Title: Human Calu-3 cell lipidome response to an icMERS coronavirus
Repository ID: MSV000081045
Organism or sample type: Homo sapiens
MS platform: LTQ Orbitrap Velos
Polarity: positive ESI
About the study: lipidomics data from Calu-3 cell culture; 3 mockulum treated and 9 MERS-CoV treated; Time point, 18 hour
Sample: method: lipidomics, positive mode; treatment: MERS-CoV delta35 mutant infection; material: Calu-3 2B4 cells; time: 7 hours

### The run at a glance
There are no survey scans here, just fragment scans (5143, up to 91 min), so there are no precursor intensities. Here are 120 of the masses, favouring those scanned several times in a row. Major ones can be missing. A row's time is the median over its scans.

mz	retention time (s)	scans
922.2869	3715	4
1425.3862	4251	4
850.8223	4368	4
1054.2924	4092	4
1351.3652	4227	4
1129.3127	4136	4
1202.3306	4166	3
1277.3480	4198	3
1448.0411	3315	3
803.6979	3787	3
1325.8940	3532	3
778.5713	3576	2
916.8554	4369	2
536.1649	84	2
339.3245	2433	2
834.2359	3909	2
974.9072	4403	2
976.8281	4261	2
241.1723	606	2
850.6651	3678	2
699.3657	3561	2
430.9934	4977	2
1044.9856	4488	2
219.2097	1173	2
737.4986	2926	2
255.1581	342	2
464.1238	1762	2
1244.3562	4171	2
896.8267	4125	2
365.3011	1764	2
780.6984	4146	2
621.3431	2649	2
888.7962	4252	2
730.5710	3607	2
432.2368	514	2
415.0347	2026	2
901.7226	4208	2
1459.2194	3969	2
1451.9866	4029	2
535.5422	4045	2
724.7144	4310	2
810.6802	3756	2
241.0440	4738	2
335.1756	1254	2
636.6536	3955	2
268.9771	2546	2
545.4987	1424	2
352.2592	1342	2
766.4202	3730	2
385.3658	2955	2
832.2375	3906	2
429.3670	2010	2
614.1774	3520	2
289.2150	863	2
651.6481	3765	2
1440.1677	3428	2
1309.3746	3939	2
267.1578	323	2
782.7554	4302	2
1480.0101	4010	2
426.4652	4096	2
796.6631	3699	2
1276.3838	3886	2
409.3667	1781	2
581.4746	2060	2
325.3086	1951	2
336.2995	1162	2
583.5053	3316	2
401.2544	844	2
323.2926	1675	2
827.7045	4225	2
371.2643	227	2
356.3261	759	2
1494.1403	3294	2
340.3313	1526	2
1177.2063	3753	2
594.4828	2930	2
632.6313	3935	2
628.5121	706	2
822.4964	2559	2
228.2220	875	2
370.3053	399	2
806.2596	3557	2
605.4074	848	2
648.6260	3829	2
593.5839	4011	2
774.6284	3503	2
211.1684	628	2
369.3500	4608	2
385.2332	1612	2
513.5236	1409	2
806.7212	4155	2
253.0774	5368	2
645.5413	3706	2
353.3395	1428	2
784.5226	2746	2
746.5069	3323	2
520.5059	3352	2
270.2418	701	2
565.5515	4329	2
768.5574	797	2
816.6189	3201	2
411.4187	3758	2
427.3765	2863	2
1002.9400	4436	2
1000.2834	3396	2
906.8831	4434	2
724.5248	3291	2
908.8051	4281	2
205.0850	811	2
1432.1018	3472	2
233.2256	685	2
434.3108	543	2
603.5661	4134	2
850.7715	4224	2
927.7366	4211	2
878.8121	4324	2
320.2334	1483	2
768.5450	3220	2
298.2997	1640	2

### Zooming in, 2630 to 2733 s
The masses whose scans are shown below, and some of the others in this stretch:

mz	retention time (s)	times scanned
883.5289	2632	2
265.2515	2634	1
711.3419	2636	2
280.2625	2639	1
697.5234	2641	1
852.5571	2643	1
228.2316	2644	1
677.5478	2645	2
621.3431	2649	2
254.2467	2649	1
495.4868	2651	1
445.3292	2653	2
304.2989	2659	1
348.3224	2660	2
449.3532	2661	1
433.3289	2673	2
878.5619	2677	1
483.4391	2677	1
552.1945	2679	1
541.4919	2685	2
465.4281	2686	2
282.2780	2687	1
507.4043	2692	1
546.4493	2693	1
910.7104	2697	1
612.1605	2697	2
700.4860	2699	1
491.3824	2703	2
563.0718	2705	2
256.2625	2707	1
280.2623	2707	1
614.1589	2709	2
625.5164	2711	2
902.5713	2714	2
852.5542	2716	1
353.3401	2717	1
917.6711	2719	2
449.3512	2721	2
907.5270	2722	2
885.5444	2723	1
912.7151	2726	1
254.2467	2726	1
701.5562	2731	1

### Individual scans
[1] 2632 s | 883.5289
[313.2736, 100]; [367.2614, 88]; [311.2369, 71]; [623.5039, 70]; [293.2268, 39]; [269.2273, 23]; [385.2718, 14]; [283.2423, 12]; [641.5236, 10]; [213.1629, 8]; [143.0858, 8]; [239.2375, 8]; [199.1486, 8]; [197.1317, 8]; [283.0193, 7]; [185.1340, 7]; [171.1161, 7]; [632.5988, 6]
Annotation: Lipid PI 38:6 (C47H79O13P, [M+H]+); chains and positions are not fixed. Confidence 0.94.
Peaks:
  m/z 143.0858 C11H11+
  m/z 171.1161 C13H15+
  m/z 197.1317 C15H17+
  m/z 199.1486 C15H19+
  m/z 213.1629 C16H21+
  m/z 239.2375 C16H31O+
  m/z 269.2273 C20H29+
  m/z 283.2423 C21H31+
  m/z 293.2268 C22H29+
  m/z 311.2369 C22H31O+
  m/z 313.2736 C19H37O3+
  m/z 367.2614 C18H40O5P+
  m/z 385.2718 C18H42O6P+
  m/z 623.5039 C41H67O4+

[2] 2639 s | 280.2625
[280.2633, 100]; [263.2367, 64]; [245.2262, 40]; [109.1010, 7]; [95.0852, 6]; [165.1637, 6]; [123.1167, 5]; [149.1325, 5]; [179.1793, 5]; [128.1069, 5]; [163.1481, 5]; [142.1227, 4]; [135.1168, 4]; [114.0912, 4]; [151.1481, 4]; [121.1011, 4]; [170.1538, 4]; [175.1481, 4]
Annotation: Ion formula C18H34NO+; adduct and structure open. Confidence 1.00.
Peaks:
  m/z 95.0852 C7H11+
  m/z 109.1010 C8H13+
  m/z 114.0912 C6H12NO+
  m/z 121.1011 C9H13+
  m/z 123.1167 C9H15+
  m/z 128.1069 C7H14NO+
  m/z 135.1168 C10H15+
  m/z 142.1227 C8H16NO+
  m/z 149.1325 C11H17+
  m/z 151.1481 C11H19+
  m/z 163.1481 C12H19+
  m/z 165.1637 C12H21+
  m/z 170.1538 C10H20NO+
  m/z 179.1793 C13H23+
  m/z 245.2262 C18H29+ loss of H2O + NH3
  m/z 263.2367 C18H31O+ loss of NH3
  m/z 280.2633 C18H34NO+ (precursor)

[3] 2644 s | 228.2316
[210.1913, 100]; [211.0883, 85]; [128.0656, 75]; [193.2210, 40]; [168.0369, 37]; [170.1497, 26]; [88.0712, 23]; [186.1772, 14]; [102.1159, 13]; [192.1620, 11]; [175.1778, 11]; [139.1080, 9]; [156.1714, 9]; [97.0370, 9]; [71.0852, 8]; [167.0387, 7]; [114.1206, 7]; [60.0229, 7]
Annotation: Best ion formula, uncertain: C14H30NO+. A better scan would help confirm this. Some main peaks are unassigned, so the spectrum may be mixed.

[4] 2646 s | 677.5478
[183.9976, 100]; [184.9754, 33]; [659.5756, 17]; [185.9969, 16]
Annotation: Reads as inorganic or metal-containing ion. A better scan would help confirm this. Confidence 0.78.

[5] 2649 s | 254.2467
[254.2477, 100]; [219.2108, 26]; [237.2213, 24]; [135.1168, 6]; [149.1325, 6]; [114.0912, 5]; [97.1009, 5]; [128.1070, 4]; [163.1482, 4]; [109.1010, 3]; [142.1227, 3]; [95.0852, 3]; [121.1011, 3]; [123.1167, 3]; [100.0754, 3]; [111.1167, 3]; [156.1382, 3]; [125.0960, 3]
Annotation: Likely formula C16H31NO ([M+H]+, ion C16H32NO+). Confidence 0.91.
Peaks:
  m/z 95.0852 C7H11+
  m/z 97.1009 C7H13+
  m/z 100.0754 C5H10NO+
  m/z 109.1010 C8H13+
  m/z 111.1167 C8H15+
  m/z 114.0912 C6H12NO+
  m/z 121.1011 C9H13+
  m/z 123.1167 C9H15+
  m/z 125.0960 C8H13O+
  m/z 128.1070 C7H14NO+
  m/z 135.1168 C10H15+
  m/z 142.1227 C8H16NO+
  m/z 156.1382 C9H18NO+ loss of C7H14
  m/z 219.2108 C16H27+ loss of H2O + NH3
  m/z 237.2213 C16H29O+ loss of NH3
  m/z 254.2477 C16H32NO+ (precursor)

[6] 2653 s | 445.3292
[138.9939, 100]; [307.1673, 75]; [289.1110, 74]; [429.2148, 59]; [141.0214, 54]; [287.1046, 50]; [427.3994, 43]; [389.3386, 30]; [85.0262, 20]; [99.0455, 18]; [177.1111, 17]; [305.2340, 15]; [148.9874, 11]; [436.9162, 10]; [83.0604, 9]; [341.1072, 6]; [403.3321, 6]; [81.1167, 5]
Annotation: Best ion formula, uncertain: C28H45O4+. A better scan would help confirm this. Some main peaks are unassigned, so the spectrum may be mixed.

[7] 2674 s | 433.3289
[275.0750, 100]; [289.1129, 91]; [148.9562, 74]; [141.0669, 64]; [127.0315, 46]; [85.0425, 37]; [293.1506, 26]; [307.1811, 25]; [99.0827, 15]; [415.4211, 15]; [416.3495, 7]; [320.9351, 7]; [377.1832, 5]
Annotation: Best ion formula, uncertain: C27H45O4+. A better scan would help confirm this. Some main peaks are unassigned, so the spectrum may be mixed.

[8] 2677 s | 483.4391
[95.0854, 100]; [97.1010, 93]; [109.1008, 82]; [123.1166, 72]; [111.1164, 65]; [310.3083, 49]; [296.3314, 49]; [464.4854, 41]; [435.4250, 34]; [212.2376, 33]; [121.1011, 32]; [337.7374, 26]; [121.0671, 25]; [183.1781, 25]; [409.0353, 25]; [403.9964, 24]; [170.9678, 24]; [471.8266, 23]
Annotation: Best ion formula, uncertain: C30H59O4+. A better scan would help confirm this. Confidence 0.89.
Candidates for C30H58O4 [M+H]+, with the chance of each:
  CCCCCCCCCCC(O)C1CCC(C2CCC(C(O)CCCCCCCCCC)O2)O1: 0.06
  dimethyl octacosanedioate, COC(=O)CCCCCCCCCCCCCCCCCCCCCCCCCCC(=O)OC: 0.03
  29-methoxy-29-oxononacosanoic acid, COC(=O)CCCCCCCCCCCCCCCCCCCCCCCCCCCC(=O)O: 0.03
  something else: 0.88
Peaks:
  m/z 95.0854 C7H11+
  m/z 97.1010 C7H13+
  m/z 109.1008 C8H13+
  m/z 111.1164 C8H15+
  m/z 121.1011 C9H13+
  m/z 123.1166 C9H15+

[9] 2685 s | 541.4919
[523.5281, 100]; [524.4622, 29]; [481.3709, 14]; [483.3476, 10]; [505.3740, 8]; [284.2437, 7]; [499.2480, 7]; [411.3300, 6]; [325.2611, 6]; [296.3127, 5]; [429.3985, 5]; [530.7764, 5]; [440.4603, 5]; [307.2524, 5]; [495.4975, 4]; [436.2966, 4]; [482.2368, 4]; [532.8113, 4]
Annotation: Best ion formula, uncertain: C32H65N2O4+. A better scan would help confirm this.

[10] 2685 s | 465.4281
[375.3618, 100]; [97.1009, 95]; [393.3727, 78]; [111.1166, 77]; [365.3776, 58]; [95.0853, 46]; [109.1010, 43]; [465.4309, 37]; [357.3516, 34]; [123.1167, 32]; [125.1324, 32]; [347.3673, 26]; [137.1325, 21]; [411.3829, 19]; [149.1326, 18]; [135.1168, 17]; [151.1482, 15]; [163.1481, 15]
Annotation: Best ion formula, uncertain: C30H57O3+. Confidence 0.58.
Peaks:
  m/z 95.0853 C7H11+
  m/z 97.1009 C7H13+
  m/z 109.1010 C8H13+
  m/z 111.1166 C8H15+
  m/z 123.1167 C9H15+
  m/z 125.1324 C9H17+
  m/z 135.1168 C10H15+
  m/z 137.1325 C10H17+
  m/z 149.1326 C11H17+
  m/z 151.1482 C11H19+
  m/z 163.1481 C12H19+
  m/z 347.3673 C25H47+
  m/z 365.3776 C25H49O+
  m/z 375.3618 C26H47O+ loss of C4H10O2
  m/z 393.3727 C26H49O2+ loss of C4H8O
  m/z 411.3829 C26H51O3+ loss of C4H6
  m/z 465.4309 C30H57O3+ (precursor)

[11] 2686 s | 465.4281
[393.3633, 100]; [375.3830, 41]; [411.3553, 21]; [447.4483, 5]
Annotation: Best ion formula, uncertain: C30H57O3+. This ion alone may not settle the call. Some main peaks are unassigned, so the spectrum may be mixed.

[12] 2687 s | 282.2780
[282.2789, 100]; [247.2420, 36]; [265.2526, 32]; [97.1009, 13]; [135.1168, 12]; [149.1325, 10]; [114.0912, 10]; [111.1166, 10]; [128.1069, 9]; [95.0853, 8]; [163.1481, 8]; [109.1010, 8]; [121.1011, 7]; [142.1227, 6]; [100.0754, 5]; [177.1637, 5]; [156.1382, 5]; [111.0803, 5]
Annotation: Tentatively the lipid FA 18:1 amide (C18H35NO, [M+H]+). Confidence 0.61.
Peaks:
  m/z 95.0853 C7H11+
  m/z 97.1009 C7H13+
  m/z 100.0754 C5H10NO+
  m/z 109.1010 C8H13+
  m/z 111.0803 C7H11O+
  m/z 111.1166 C8H15+
  m/z 114.0912 C6H12NO+
  m/z 121.1011 C9H13+
  m/z 128.1069 C7H14NO+
  m/z 135.1168 C10H15+
  m/z 142.1227 C8H16NO+
  m/z 149.1325 C11H17+
  m/z 156.1382 C9H18NO+
  m/z 247.2420 C18H31+ loss of H2O + NH3
  m/z 265.2526 C18H33O+ loss of NH3
  m/z 282.2789 C18H36NO+ (precursor)

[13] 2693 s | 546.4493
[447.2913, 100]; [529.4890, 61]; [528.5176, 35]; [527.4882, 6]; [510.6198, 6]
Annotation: Best ion formula, uncertain: C34H60NO4+. A better scan would help confirm this. Some main peaks are unassigned, so the spectrum may be mixed.

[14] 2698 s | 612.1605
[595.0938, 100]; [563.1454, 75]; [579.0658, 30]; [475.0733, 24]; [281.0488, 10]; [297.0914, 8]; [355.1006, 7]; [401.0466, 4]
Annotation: Reads as siloxane background ion. A better scan would help confirm this. Confidence 0.93.

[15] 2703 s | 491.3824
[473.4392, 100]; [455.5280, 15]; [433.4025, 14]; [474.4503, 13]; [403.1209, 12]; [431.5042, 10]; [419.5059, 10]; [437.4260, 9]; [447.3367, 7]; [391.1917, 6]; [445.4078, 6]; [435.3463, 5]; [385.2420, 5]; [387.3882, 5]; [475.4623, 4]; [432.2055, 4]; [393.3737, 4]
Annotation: Best ion formula, uncertain: C29H51N2O4+. A better scan would help confirm this.

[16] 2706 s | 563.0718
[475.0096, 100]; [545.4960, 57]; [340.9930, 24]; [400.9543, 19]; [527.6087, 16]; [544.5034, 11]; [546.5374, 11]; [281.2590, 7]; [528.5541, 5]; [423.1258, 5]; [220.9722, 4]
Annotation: Reads as siloxane background ion. A better scan would help confirm this. Confidence 0.93.

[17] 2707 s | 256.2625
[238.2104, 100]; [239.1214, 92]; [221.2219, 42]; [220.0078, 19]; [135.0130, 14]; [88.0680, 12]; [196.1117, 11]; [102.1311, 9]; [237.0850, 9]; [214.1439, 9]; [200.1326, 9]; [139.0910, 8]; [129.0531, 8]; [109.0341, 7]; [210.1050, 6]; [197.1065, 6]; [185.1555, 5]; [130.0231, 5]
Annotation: Best ion formula, uncertain: C16H34NO+. Some main peaks are unassigned, so the spectrum may be mixed.

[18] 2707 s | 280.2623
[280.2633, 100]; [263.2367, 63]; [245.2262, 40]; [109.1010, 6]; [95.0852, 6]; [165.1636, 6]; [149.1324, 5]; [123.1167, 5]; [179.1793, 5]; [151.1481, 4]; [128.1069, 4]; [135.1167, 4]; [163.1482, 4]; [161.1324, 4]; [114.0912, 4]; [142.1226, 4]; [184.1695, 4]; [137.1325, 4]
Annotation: Ion formula C18H34NO+; adduct and structure open. Confidence 1.00.
Peaks:
  m/z 95.0852 C7H11+
  m/z 109.1010 C8H13+
  m/z 114.0912 C6H12NO+
  m/z 123.1167 C9H15+
  m/z 128.1069 C7H14NO+
  m/z 135.1167 C10H15+
  m/z 137.1325 C10H17+
  m/z 142.1226 C8H16NO+
  m/z 149.1324 C11H17+
  m/z 151.1481 C11H19+
  m/z 163.1482 C12H19+
  m/z 165.1636 C12H21+
  m/z 179.1793 C13H23+
  m/z 184.1695 C11H22NO+ loss of C7H12
  m/z 245.2262 C18H29+ loss of H2O + NH3
  m/z 263.2367 C18H31O+ loss of NH3
  m/z 280.2633 C18H34NO+ (precursor)

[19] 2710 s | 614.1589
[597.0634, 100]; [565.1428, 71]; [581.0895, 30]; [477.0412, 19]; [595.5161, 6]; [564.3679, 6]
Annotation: Reads as siloxane background ion. A better scan would help confirm this. Confidence 0.93.

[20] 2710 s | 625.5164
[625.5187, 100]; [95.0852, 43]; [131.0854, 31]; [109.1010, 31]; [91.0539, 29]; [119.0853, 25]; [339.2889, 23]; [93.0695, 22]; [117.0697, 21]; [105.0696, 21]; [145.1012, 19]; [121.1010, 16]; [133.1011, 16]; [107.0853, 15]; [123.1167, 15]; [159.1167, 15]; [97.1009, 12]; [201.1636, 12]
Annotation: Likely formula C41H70O5 ([M+H-H2O]+, ion C41H69O4+). Confidence 0.98. Likely class: Glycerolipids.
Peaks:
  m/z 91.0539 C7H7+
  m/z 93.0695 C7H9+
  m/z 95.0852 C7H11+
  m/z 97.1009 C7H13+
  m/z 105.0696 C8H9+
  m/z 107.0853 C8H11+
  m/z 109.1010 C8H13+
  m/z 117.0697 C9H9+
  m/z 119.0853 C9H11+
  m/z 121.1010 C9H13+
  m/z 123.1167 C9H15+
  m/z 131.0854 C10H11+
  m/z 133.1011 C10H13+
  m/z 145.1012 C11H13+
  m/z 159.1167 C12H15+
  m/z 201.1636 C15H21+
  m/z 339.2889 C21H39O3+
  m/z 625.5187 C41H69O4+ (precursor)

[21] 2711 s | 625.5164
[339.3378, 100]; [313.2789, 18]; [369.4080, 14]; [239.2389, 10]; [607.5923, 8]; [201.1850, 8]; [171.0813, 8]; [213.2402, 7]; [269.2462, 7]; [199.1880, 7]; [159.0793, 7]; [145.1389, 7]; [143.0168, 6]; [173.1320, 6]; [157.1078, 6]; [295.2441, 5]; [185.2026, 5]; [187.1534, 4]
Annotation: Best ion formula, uncertain: C41H69O4+. A better scan would help confirm this. Some main peaks are unassigned, so the spectrum may be mixed.

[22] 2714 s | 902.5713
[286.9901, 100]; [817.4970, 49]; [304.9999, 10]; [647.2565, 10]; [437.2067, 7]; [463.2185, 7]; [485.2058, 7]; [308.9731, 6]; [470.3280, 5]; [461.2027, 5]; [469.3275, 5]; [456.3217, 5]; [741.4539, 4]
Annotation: Best ion formula, uncertain: C47H85NO13P+. This ion alone may not settle the call. Confidence 0.68.
Peaks:
  m/z 469.3275 C23H50O7P+
  m/z 470.3280 C29H44NO4+
  m/z 741.4539 C36H70O13P+

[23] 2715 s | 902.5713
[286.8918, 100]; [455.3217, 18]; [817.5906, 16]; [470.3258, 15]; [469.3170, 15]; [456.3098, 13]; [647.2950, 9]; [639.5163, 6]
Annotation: Best ion formula, uncertain: C47H85NO13P+. This ion alone may not settle the call. Some main peaks are unassigned, so the spectrum may be mixed.

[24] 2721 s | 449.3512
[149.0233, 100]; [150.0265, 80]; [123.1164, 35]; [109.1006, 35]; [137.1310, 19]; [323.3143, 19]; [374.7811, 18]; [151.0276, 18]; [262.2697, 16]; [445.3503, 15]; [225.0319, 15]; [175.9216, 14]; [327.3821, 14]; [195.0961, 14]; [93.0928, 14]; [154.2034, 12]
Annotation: Low-mass fragments fit 123.1164 C9H15+, 109.1006 C8H13+.

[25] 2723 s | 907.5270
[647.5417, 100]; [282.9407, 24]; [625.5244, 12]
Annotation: Likely formula C47H81O13P ([M+Na]+, ion C47H81NaO13P+). A better scan would help confirm this. Confidence 0.91.
Peaks:
  m/z 647.5417 C44H71O3+

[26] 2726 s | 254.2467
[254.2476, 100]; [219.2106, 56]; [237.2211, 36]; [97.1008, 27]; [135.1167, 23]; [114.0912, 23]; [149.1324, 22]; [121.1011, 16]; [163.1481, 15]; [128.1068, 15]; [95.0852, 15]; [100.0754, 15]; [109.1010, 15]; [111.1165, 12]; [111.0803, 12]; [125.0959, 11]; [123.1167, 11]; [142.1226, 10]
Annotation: Likely formula C16H31NO ([M+H]+, ion C16H32NO+). Confidence 0.91.
Peaks:
  m/z 95.0852 C7H11+
  m/z 97.1008 C7H13+
  m/z 100.0754 C5H10NO+
  m/z 109.1010 C8H13+
  m/z 111.0803 C7H11O+
  m/z 111.1165 C8H15+
  m/z 114.0912 C6H12NO+
  m/z 121.1011 C9H13+
  m/z 123.1167 C9H15+
  m/z 125.0959 C8H13O+
  m/z 128.1068 C7H14NO+
  m/z 135.1167 C10H15+
  m/z 142.1226 C8H16NO+
  m/z 219.2106 C16H27+ loss of H2O + NH3
  m/z 237.2211 C16H29O+ loss of NH3
  m/z 254.2476 C16H32NO+ (precursor)

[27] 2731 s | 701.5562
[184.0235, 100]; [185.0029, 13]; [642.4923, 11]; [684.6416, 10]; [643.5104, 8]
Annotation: Best ion formula, uncertain: C39H78N2O6P+. A better scan would help confirm this.

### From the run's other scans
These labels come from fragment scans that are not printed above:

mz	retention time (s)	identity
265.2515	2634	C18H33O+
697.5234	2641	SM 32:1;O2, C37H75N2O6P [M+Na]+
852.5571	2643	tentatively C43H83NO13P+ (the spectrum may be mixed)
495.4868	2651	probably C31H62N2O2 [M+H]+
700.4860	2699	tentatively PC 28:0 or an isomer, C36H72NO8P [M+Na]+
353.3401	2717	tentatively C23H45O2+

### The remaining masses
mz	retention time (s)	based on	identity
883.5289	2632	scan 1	PI 38:6, C47H79O13P [M+H]+
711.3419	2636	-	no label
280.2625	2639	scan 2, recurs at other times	C18H34NO+ (perhaps background, or a peak's tail)
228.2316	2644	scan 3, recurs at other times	tentatively C14H30NO+ (the spectrum may be mixed) (perhaps background, or a peak's tail)
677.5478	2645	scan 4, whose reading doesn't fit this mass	no label
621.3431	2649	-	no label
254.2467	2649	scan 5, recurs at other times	probably C16H31NO [M+H]+ (perhaps background, or a peak's tail)
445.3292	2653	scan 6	tentatively C28H45O4+ (the spectrum may be mixed)
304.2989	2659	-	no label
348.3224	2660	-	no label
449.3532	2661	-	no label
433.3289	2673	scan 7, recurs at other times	tentatively C27H45O4+ (the spectrum may be mixed) (perhaps background, or a peak's tail)
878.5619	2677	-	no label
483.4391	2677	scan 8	tentatively C30H59O4+
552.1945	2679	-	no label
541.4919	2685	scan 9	tentatively C32H65N2O4+
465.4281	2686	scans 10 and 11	tentatively C30H57O3+
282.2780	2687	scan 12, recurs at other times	tentatively FA 18:1 amide, C18H35NO [M+H]+, usually a lab contaminant (perhaps background, or a peak's tail)
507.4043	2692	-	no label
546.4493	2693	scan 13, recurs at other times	tentatively C34H60NO4+ (the spectrum may be mixed) (perhaps background, or a peak's tail)
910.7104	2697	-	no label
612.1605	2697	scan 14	probably a siloxane background ion
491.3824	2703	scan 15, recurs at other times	tentatively C29H51N2O4+ (perhaps background, or a peak's tail)
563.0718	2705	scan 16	probably a siloxane background ion
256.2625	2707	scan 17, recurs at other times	tentatively C16H34NO+ (the spectrum may be mixed) (perhaps background, or a peak's tail)
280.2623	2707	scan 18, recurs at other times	C18H34NO+ (perhaps background, or a peak's tail)
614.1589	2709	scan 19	probably a siloxane background ion
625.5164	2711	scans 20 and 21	probably C41H70O5 [M+H-H2O]+
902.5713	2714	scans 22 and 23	tentatively C47H85NO13P+
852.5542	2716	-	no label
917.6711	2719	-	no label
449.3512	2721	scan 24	no label
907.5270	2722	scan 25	probably C47H81O13P [M+Na]+
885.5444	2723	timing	probably [M+H]+ of the molecule that gives 907.5270 (C47H81O13P)
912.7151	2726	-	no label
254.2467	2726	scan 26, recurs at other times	probably C16H31NO [M+H]+ (perhaps background, or a peak's tail)
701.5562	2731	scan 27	tentatively C39H78N2O6P+

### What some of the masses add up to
- At 2722 s, 2 masses probably come from one molecule, C47H81O13P: 907.5270 [M+Na]+ and 885.5444 [M+H]+.